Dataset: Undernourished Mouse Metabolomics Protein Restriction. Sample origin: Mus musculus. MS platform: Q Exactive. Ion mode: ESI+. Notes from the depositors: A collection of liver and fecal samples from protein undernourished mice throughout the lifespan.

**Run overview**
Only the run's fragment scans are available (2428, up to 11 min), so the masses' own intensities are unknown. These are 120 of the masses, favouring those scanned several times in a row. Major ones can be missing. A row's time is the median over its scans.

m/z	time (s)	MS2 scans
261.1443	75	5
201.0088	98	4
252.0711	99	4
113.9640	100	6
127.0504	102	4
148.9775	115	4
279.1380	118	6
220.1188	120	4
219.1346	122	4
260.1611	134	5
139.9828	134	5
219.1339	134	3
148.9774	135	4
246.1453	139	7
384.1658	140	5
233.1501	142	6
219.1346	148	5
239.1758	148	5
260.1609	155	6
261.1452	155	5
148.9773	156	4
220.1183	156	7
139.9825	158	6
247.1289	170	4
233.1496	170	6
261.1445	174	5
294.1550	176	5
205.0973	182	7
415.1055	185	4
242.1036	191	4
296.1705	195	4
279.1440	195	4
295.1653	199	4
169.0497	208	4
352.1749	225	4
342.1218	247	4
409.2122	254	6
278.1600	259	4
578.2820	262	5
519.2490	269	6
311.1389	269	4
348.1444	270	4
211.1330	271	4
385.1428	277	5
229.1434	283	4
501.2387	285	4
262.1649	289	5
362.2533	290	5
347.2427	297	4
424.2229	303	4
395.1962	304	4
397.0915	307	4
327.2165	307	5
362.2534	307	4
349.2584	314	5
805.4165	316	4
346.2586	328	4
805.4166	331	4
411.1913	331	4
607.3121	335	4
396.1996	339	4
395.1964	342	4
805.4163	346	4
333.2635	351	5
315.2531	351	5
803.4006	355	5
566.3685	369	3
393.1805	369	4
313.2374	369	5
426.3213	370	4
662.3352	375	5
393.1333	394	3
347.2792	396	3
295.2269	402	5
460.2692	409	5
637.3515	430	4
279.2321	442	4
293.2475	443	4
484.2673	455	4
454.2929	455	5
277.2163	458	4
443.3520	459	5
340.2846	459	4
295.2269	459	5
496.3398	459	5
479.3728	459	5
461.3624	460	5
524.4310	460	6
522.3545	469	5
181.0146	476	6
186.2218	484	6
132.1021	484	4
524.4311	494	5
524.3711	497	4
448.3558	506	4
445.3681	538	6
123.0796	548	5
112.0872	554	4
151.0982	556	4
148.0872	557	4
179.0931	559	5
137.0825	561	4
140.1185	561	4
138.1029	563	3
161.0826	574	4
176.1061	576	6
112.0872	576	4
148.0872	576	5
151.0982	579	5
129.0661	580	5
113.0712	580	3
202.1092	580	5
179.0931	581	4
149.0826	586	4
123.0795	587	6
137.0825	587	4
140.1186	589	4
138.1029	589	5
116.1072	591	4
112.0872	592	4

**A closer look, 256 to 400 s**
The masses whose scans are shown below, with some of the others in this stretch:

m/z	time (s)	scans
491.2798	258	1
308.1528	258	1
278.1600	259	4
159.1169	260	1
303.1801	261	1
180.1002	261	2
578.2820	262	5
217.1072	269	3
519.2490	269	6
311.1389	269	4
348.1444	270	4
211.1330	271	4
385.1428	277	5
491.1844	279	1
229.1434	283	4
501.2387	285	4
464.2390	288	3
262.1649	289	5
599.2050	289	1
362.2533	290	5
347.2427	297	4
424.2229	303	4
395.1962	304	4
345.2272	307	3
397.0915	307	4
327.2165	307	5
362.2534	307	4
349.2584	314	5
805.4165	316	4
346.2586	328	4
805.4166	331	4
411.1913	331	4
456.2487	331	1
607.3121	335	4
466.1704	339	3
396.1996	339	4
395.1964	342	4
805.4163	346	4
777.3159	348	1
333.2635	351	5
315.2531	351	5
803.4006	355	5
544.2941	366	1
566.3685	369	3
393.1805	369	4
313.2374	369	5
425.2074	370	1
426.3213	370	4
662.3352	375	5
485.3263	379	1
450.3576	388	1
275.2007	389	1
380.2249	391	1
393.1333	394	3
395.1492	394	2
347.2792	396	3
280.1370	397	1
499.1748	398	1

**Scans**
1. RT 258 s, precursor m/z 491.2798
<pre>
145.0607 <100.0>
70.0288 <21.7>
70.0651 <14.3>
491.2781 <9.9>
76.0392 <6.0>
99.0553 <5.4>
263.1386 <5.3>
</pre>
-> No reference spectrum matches. Formula candidates: C24H39N6O3S+ 0.21. Small ions: 145.0607 C5H9N2O3+, 99.0553 C4H7N2O+, 76.0392 C2H6NO2+, 70.0651 C4H8N+, 70.0288 C3H4NO+.

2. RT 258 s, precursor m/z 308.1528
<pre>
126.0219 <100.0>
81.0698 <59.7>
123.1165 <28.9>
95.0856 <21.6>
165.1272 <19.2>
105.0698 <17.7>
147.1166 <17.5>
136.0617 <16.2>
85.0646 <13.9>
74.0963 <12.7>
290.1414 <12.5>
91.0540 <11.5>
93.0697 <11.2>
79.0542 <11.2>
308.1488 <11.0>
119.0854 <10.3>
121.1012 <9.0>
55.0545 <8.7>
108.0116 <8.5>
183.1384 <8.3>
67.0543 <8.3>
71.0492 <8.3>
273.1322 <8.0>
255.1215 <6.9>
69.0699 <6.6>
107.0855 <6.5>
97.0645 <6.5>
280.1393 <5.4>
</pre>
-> A weak lead: FA 11:1;O amide of taurine, C13H25NO5S, [M+H]+. Estimated probability 0.51.
Assigned peaks:
- 55.0545 C4H7+
- 67.0543 C5H7+
- 69.0699 C5H9+
- 71.0492 C4H7O+
- 74.0963 C4H12N+
- 79.0542 C6H7+
- 81.0698 C6H9+
- 85.0646 C5H9O+
- 91.0540 C7H7+
- 93.0697 C7H9+
- 95.0856 C7H11+
- 97.0645 C6H9O+
- 105.0698 C8H9+
- 107.0855 C8H11+
- 108.0116 C2H6NO2S+
- 119.0854 C9H11+
- 121.1012 C9H13+
- 123.1165 C9H15+
- 126.0219 C2H8NO3S+
- 147.1166 C11H15+
- 165.1272 C11H17O+
- 183.1384 C11H19O2+
- 290.1414 C13H24NO4S+ (H2O lost)
- 308.1488 C13H26NO5S+ (precursor)

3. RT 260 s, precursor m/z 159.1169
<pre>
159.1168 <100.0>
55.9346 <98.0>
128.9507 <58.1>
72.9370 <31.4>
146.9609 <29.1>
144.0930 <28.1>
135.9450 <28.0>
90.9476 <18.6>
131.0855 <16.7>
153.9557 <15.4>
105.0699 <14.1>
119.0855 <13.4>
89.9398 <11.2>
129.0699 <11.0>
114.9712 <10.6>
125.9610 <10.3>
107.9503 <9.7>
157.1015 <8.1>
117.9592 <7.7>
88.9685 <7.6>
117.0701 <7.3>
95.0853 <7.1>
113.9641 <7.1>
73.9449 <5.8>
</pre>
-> Best ion formula, uncertain: C12H15+. A better scan would help confirm this. Much of the strong signal is not assigned to this ion.

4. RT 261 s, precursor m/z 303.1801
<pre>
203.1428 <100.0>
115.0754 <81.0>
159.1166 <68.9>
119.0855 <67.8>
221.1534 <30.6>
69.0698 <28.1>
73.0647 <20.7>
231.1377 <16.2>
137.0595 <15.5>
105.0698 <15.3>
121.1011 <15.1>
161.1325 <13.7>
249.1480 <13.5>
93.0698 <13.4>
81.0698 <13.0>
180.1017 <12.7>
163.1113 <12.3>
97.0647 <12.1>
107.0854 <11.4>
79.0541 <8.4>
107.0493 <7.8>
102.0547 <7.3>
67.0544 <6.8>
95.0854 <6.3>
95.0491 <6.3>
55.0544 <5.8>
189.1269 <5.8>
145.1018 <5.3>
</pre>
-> Ion C15H27O6+, likely [M+H]+ of C15H26O6; structure open. Estimated probability 0.73.
Assigned peaks:
- 55.0544 C4H7+
- 67.0544 C5H7+
- 69.0698 C5H9+
- 73.0647 C4H9O+
- 79.0541 C6H7+
- 81.0698 C6H9+
- 93.0698 C7H9+
- 95.0491 C6H7O+
- 95.0854 C7H11+
- 97.0647 C6H9O+
- 105.0698 C8H9+
- 107.0493 C7H7O+
- 107.0854 C8H11+
- 115.0754 C6H11O2+
- 119.0855 C9H11+
- 121.1011 C9H13+
- 137.0595 C8H9O2+
- 145.1018 C11H13+
- 159.1166 C12H15+
- 161.1325 C12H17+
- 163.1113 C11H15O+
- 189.1269 C13H17O+
- 203.1428 C14H19O+
- 221.1534 C14H21O2+
- 231.1377 C15H19O2+
- 249.1480 C15H21O3+ (3 H2O lost)

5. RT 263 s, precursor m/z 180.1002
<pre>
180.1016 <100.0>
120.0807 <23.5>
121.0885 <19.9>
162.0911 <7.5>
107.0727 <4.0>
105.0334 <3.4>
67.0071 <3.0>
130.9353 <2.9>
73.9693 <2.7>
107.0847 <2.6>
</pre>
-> Ion C10H14NO2+, likely [M+H]+ of C10H13NO2; structure open. Estimated probability 0.82.
Assigned peaks:
- 105.0334 C7H5O+ (C3H9NO lost)
- 107.0727 C7H9N+•
- 107.0847 C8H11+ (C2H3NO2 lost)
- 120.0807 C8H10N+ (C2H4O2 lost)
- 121.0885 C8H11N+•
- 162.0911 C10H12NO+ (H2O lost)
- 180.1016 C10H14NO2+ (precursor)

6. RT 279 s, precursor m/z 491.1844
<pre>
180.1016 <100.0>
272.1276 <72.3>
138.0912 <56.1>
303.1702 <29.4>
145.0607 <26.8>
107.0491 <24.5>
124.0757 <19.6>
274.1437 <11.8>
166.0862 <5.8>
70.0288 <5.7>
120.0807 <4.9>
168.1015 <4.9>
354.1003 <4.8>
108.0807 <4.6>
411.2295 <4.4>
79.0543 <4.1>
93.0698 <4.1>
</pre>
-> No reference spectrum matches. Formula candidates: C24H31N2O7S+ 0.34; C18H32N2NaO12+ 0.08. Small ions: 166.0862 C9H12NO2+, 145.0607 C5H9N2O3+, 138.0912 C8H12NO+, 124.0757 C7H10NO+, 107.0491 C7H7O+, 70.0288 C3H4NO+.

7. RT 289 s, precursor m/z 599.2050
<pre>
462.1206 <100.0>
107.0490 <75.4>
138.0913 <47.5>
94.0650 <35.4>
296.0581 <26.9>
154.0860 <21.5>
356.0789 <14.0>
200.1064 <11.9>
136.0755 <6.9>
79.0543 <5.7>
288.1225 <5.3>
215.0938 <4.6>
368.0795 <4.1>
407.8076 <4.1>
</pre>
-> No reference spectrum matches. No formula scored well. Small ions: 154.0860 C8H12NO2+, 138.0913 C8H12NO+, 136.0755 C8H10NO+, 107.0490 C7H7O+, 94.0650 C6H8N+, 79.0543 C6H7+.

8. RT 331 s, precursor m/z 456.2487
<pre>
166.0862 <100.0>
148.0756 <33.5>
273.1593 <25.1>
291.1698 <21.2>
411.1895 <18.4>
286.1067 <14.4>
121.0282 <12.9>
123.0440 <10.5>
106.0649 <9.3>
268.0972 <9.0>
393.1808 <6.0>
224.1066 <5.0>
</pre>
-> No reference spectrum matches. Formula candidates: C25H34N3O5+ 0.25. Mass differences fit C2H7N to 411.1895. Small ions: 166.0862 C9H12NO2+, 123.0440 C7H7O2+, 106.0649 C7H8N+.

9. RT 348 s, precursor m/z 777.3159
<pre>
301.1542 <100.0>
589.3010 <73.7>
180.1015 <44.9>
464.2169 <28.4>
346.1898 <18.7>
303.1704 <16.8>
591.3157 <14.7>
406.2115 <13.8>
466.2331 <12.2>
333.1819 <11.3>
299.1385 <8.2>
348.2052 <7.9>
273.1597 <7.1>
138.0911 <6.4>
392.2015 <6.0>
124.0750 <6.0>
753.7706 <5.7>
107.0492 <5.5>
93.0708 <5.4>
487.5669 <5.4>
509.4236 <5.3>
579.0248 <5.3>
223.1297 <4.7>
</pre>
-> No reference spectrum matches. No formula scored well. Small ions: 138.0911 C8H12NO+, 107.0492 C7H7O+.

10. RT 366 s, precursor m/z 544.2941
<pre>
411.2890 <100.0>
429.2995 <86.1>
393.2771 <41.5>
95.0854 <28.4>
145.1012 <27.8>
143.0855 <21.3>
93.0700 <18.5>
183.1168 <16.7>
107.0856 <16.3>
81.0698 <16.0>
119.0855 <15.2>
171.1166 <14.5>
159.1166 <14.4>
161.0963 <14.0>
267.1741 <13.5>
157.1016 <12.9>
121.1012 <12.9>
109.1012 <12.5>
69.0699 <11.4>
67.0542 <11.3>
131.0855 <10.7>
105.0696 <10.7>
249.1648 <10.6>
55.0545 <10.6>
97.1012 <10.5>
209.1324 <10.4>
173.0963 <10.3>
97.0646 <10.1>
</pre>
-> Ion C27H46NO8S+, likely [M+NH4]+ of C27H42O8S; structure open. Estimated probability 0.97.
Assigned peaks:
- 55.0545 C4H7+
- 67.0542 C5H7+
- 69.0699 C5H9+
- 81.0698 C6H9+
- 93.0700 C7H9+
- 95.0854 C7H11+
- 97.0646 C6H9O+
- 97.1012 C7H13+
- 105.0696 C8H9+
- 107.0856 C8H11+
- 109.1012 C8H13+
- 119.0855 C9H11+
- 121.1012 C9H13+
- 131.0855 C10H11+
- 143.0855 C11H11+
- 145.1012 C11H13+
- 157.1016 C12H13+
- 159.1166 C12H15+
- 161.0963 C11H13O+
- 171.1166 C13H15+
- 173.0963 C12H13O+
- 183.1168 C14H15+
- 209.1324 C16H17+
- 267.1741 C19H23O+

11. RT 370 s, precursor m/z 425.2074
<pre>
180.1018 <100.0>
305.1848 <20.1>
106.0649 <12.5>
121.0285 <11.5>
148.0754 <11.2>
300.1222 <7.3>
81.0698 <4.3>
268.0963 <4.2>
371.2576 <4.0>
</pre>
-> Best ion formula, uncertain: C24H29N2O5+. Estimated probability 0.54.
Assigned peaks:
- 81.0698 C6H9+
- 106.0649 C7H8N+
- 121.0285 C7H5O2+
- 148.0754 C9H10NO+
- 180.1018 C10H14NO2+
- 268.0963 C16H14NO3+
- 300.1222 C17H18NO4+
- 305.1848 C17H25N2O3+

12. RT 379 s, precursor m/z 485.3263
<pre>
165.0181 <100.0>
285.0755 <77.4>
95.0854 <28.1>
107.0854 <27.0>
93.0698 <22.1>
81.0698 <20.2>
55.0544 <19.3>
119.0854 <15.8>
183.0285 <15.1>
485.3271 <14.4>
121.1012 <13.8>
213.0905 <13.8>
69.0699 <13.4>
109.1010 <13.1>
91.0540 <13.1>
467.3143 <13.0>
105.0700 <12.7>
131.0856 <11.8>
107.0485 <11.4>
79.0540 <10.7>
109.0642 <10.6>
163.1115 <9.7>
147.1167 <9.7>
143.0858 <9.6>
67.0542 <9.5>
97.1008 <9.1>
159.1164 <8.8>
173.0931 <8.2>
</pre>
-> The ion is C30H45O5+. Estimated probability 0.99.
Assigned peaks:
- 55.0544 C4H7+
- 67.0542 C5H7+
- 69.0699 C5H9+
- 79.0540 C6H7+
- 81.0698 C6H9+
- 91.0540 C7H7+
- 93.0698 C7H9+
- 95.0854 C7H11+
- 97.1008 C7H13+
- 105.0700 C8H9+
- 107.0485 C7H7O+
- 107.0854 C8H11+
- 109.0642 C7H9O+
- 109.1010 C8H13+
- 119.0854 C9H11+
- 121.1012 C9H13+
- 131.0856 C10H11+
- 143.0858 C11H11+
- 147.1167 C11H15+
- 159.1164 C12H15+
- 163.1115 C11H15O+
- 165.0181 C8H5O4+
- 183.0285 C8H7O5+
- 213.0905 C14H13O2+
- 467.3143 C30H43O4+ (H2O lost)
- 485.3271 C30H45O5+ (precursor)

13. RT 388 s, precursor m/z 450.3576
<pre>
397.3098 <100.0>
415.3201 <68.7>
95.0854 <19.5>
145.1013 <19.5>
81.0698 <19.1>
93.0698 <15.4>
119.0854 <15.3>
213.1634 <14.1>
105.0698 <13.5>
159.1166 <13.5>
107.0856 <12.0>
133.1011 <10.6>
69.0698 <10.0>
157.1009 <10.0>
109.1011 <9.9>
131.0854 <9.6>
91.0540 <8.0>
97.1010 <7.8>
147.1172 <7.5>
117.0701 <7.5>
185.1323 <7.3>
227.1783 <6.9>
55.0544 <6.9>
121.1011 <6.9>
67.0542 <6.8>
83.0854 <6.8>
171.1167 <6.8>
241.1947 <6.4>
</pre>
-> The ion is C27H48NO4+. Estimated probability 1.00.
Assigned peaks:
- 55.0544 C4H7+
- 67.0542 C5H7+
- 69.0698 C5H9+
- 81.0698 C6H9+
- 83.0854 C6H11+
- 91.0540 C7H7+
- 93.0698 C7H9+
- 95.0854 C7H11+
- 97.1010 C7H13+
- 105.0698 C8H9+
- 107.0856 C8H11+
- 109.1011 C8H13+
- 117.0701 C9H9+
- 119.0854 C9H11+
- 121.1011 C9H13+
- 131.0854 C10H11+
- 133.1011 C10H13+
- 145.1013 C11H13+
- 147.1172 C11H15+
- 157.1009 C12H13+
- 159.1166 C12H15+
- 171.1167 C13H15+
- 185.1323 C14H17+
- 213.1634 C16H21+
- 227.1783 C17H23+
- 241.1947 C18H25+
- 397.3098 C27H41O2+ (2 H2O + NH3 lost)
- 415.3201 C27H43O3+ (H2O + NH3 lost)

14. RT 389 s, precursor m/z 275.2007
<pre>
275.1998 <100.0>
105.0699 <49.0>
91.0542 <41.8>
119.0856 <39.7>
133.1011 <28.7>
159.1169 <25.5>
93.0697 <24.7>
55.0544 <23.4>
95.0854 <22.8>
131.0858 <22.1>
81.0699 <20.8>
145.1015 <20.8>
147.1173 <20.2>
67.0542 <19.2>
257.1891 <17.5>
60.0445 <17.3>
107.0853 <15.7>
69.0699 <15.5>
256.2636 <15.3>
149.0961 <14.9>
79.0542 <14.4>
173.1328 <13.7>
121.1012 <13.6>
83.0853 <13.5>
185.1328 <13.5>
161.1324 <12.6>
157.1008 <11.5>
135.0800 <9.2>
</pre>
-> The ion is C18H27O2+. Estimated probability 1.00. Likely class: Fatty Acyls.
Assigned peaks:
- 55.0544 C4H7+
- 67.0542 C5H7+
- 69.0699 C5H9+
- 79.0542 C6H7+
- 81.0699 C6H9+
- 83.0853 C6H11+
- 91.0542 C7H7+
- 93.0697 C7H9+
- 95.0854 C7H11+
- 105.0699 C8H9+
- 107.0853 C8H11+
- 119.0856 C9H11+
- 121.1012 C9H13+
- 131.0858 C10H11+
- 133.1011 C10H13+
- 135.0800 C9H11O+
- 145.1015 C11H13+
- 147.1173 C11H15+
- 149.0961 C10H13O+
- 157.1008 C12H13+
- 159.1169 C12H15+
- 161.1324 C12H17+
- 173.1328 C13H17+
- 185.1328 C14H17+ (C4H10O2 lost)
- 257.1891 C18H25O+ (H2O lost)
- 275.1998 C18H27O2+ (precursor)

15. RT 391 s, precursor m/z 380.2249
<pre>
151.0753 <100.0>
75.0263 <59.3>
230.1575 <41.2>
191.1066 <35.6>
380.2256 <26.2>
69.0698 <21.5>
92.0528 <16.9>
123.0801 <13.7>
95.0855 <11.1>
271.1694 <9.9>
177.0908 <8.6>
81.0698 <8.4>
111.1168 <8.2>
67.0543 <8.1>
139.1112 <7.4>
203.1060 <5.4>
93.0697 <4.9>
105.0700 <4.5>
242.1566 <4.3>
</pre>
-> Ion C21H34NO3S+, likely [M+H]+ of C21H33NO3S; structure open. Estimated probability 0.97. Likely class: Benzopyrans.
Assigned peaks:
- 67.0543 C5H7+
- 69.0698 C5H9+
- 75.0263 C3H7S+
- 81.0698 C6H9+
- 92.0528 C3H10NS+
- 93.0697 C7H9+
- 95.0855 C7H11+
- 105.0700 C8H9+
- 111.1168 C8H15+
- 123.0801 C8H11O+
- 139.1112 C9H15O+
- 151.0753 C9H11O2+
- 177.0908 C11H13O2+
- 191.1066 C12H15O2+
- 203.1060 C13H15O2+
- 230.1575 C12H24NOS+
- 242.1566 C13H24NOS+
- 271.1694 C18H23O2+
- 380.2256 C21H34NO3S+ (precursor)
Chance of each structure for C21H33NO3S [M+H]+:
- CSCCNC(=O)C(C)CCCC1(C)CCc2cc(O)c(C)c(C)c2O1 (in silico): 21%
- something else: 79%

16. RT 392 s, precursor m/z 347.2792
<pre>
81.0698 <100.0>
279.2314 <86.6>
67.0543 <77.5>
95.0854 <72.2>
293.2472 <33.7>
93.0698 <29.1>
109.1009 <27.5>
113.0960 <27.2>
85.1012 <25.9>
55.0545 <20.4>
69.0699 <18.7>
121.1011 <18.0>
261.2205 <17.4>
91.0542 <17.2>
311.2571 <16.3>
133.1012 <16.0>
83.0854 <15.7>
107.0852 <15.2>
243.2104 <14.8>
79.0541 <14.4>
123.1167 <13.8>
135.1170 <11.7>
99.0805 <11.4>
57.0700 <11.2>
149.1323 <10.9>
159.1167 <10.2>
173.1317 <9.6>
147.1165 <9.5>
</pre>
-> Ion C19H39O5+, likely [M+H]+ of C19H38O5; structure open. Estimated probability 0.99. Likely class: Fatty Acyls.
Assigned peaks:
- 55.0545 C4H7+
- 57.0700 C4H9+
- 67.0543 C5H7+
- 69.0699 C5H9+
- 79.0541 C6H7+
- 81.0698 C6H9+
- 83.0854 C6H11+
- 85.1012 C6H13+
- 91.0542 C7H7+
- 93.0698 C7H9+
- 95.0854 C7H11+
- 99.0805 C6H11O+
- 107.0852 C8H11+
- 109.1009 C8H13+
- 113.0960 C7H13O+
- 121.1011 C9H13+
- 123.1167 C9H15+
- 133.1012 C10H13+
- 135.1170 C10H15+
- 147.1165 C11H15+
- 149.1323 C11H17+
- 159.1167 C12H15+
- 173.1317 C13H17+
- 243.2104 C18H27+
- 261.2205 C18H29O+
- 279.2314 C18H31O2+
- 293.2472 C19H33O2+ (3 H2O lost)
- 311.2571 C19H35O3+ (2 H2O lost)

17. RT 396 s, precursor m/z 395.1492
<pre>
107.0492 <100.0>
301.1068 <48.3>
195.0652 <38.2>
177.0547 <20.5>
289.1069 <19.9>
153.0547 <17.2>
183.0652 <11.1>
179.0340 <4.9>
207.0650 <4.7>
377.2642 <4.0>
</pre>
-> The ion is C23H23O6+. Estimated probability 1.00. Likely class: Diarylheptanoids.
Assigned peaks:
- 107.0492 C7H7O+
- 153.0547 C8H9O3+
- 177.0547 C10H9O3+
- 179.0340 C9H7O4+
- 183.0652 C9H11O4+
- 195.0652 C10H11O4+
- 207.0650 C11H11O4+
- 289.1069 C16H17O5+
- 301.1068 C17H17O5+ (C6H6O lost)

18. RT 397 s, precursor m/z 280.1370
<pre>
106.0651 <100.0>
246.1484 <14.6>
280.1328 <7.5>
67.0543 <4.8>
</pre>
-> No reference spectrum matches. Formula candidates: C15H22NO2S+ 0.80. Top candidate: [M+H]+ of C15H21NO2S. Under C15H22NO2S+: assigned ions: 246.1484 C15H20NO2+, 106.0651 C7H8N+, 67.0543 C5H7+. Mass differences fit H2S to 246.1484.

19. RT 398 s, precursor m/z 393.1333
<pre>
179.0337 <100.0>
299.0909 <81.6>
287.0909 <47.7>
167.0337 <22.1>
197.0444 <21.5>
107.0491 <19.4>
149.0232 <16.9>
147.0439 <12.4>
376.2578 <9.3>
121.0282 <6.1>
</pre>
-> The ion is C23H21O6+. Estimated probability 1.00. Likely class: Diarylheptanoids.
Assigned peaks:
- 107.0491 C7H7O+
- 121.0282 C7H5O2+
- 147.0439 C9H7O2+
- 149.0232 C8H5O3+
- 167.0337 C8H7O4+
- 179.0337 C9H7O4+
- 197.0444 C9H9O5+
- 287.0909 C16H15O5+
- 299.0909 C17H15O5+ (C6H6O lost)

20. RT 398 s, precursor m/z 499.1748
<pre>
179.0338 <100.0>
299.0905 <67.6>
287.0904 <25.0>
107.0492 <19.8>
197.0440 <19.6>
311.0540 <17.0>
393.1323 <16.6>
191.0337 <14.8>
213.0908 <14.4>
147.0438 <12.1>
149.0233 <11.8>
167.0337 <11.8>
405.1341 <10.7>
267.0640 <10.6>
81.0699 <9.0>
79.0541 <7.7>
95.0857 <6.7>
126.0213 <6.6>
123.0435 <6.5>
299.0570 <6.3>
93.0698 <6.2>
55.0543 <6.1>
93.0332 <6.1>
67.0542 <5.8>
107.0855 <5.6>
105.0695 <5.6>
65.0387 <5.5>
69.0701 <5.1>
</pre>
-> Ion C30H27O7+, likely [M+H]+ of C30H26O7; structure open. Estimated probability 0.96. Likely class: Diarylheptanoids.
Assigned peaks:
- 55.0543 C4H7+
- 65.0387 C5H5+
- 67.0542 C5H7+
- 69.0701 C5H9+
- 79.0541 C6H7+
- 81.0699 C6H9+
- 93.0332 C6H5O+
- 93.0698 C7H9+
- 95.0857 C7H11+
- 105.0695 C8H9+
- 107.0492 C7H7O+
- 107.0855 C8H11+
- 123.0435 C7H7O2+
- 147.0438 C9H7O2+
- 149.0233 C8H5O3+
- 167.0337 C8H7O4+
- 179.0338 C9H7O4+
- 191.0337 C10H7O4+
- 197.0440 C9H9O5+
- 213.0908 C14H13O2+
- 267.0640 C16H11O4+
- 287.0904 C16H15O5+
- 299.0905 C17H15O5+
- 311.0540 C17H11O6+
- 393.1323 C23H21O6+
- 405.1341 C24H21O6+ (C6H6O lost)
Chance of each structure for C30H26O7 [M+H]+:
- COc1c(Cc2ccccc2O)c(O)c2c(c1Cc1ccccc1O)OC(c1ccc(O)cc1)CC2=O (in silico): 4%
- COc1c(Cc2ccccc2O)c(O)c(Cc2ccccc2O)c(O)c1C(=O)C=Cc1cccc(O)c1 (in silico): 3%
- COc1c(Cc2ccccc2O)c(O)c(Cc2ccccc2O)c2c1C(=O)CC(c1ccc(O)cc1)O2 (in silico): 3%
- something else: 90%

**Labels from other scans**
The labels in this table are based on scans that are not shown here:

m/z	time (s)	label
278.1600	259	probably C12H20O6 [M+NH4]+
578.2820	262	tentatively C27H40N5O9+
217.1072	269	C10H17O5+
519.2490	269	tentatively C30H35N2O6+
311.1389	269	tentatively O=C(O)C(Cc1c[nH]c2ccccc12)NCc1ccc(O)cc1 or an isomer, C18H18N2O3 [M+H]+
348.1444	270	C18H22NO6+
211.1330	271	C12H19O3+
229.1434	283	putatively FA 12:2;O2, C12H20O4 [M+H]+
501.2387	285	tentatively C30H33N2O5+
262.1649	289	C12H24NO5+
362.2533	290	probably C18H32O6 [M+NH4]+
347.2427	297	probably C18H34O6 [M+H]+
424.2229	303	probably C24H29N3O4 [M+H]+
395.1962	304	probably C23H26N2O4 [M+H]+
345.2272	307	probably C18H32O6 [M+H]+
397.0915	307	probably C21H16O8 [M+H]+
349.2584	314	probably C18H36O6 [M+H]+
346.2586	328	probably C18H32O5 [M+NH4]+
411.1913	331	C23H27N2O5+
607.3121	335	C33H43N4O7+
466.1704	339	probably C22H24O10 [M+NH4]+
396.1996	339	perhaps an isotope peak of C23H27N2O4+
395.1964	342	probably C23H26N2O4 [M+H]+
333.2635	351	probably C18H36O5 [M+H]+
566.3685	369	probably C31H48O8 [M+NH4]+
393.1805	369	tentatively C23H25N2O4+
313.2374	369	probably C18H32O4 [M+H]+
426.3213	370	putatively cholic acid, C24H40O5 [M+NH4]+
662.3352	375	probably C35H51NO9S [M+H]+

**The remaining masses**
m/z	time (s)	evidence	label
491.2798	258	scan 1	unknown
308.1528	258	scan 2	tentatively FA 11:1;O amide of taurine, C13H25NO5S [M+H]+
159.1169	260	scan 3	tentatively C12H15+ (the spectrum may be mixed)
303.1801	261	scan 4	probably C15H26O6 [M+H]+
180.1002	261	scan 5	probably C10H13NO2 [M+H]+
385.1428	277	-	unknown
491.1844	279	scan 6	unknown
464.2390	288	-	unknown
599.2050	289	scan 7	unknown
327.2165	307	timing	probably [M+H-H2O]+ of the molecule that gives 345.2272 (C18H32O6)
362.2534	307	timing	probably [M+NH4]+ of the molecule that gives 345.2272 (C18H32O6)
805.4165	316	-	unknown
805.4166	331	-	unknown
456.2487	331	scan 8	unknown
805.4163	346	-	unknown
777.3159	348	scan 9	unknown
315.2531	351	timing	probably [M+H-H2O]+ of the molecule that gives 333.2635 (C18H36O5)
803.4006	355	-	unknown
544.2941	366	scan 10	probably C27H42O8S [M+NH4]+
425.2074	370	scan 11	tentatively C24H29N2O5+
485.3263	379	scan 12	C30H45O5+
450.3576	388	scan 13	C27H48NO4+
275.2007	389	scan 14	C18H27O2+
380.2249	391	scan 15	probably C21H33NO3S [M+H]+
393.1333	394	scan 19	C23H21O6+
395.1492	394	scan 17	C23H23O6+
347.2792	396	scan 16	probably C19H38O5 [M+H]+
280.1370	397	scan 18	unknown
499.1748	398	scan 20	probably C30H26O7 [M+H]+

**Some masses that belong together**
- At 307 s, 3 masses probably come from one molecule, C18H32O6: 345.2272 [M+H]+, 362.2534 [M+NH4]+ and 327.2165 [M+H-H2O]+.
- At 351 s, 2 masses probably come from one molecule, C18H36O5: 333.2635 [M+H]+ and 315.2531 [M+H-H2O]+.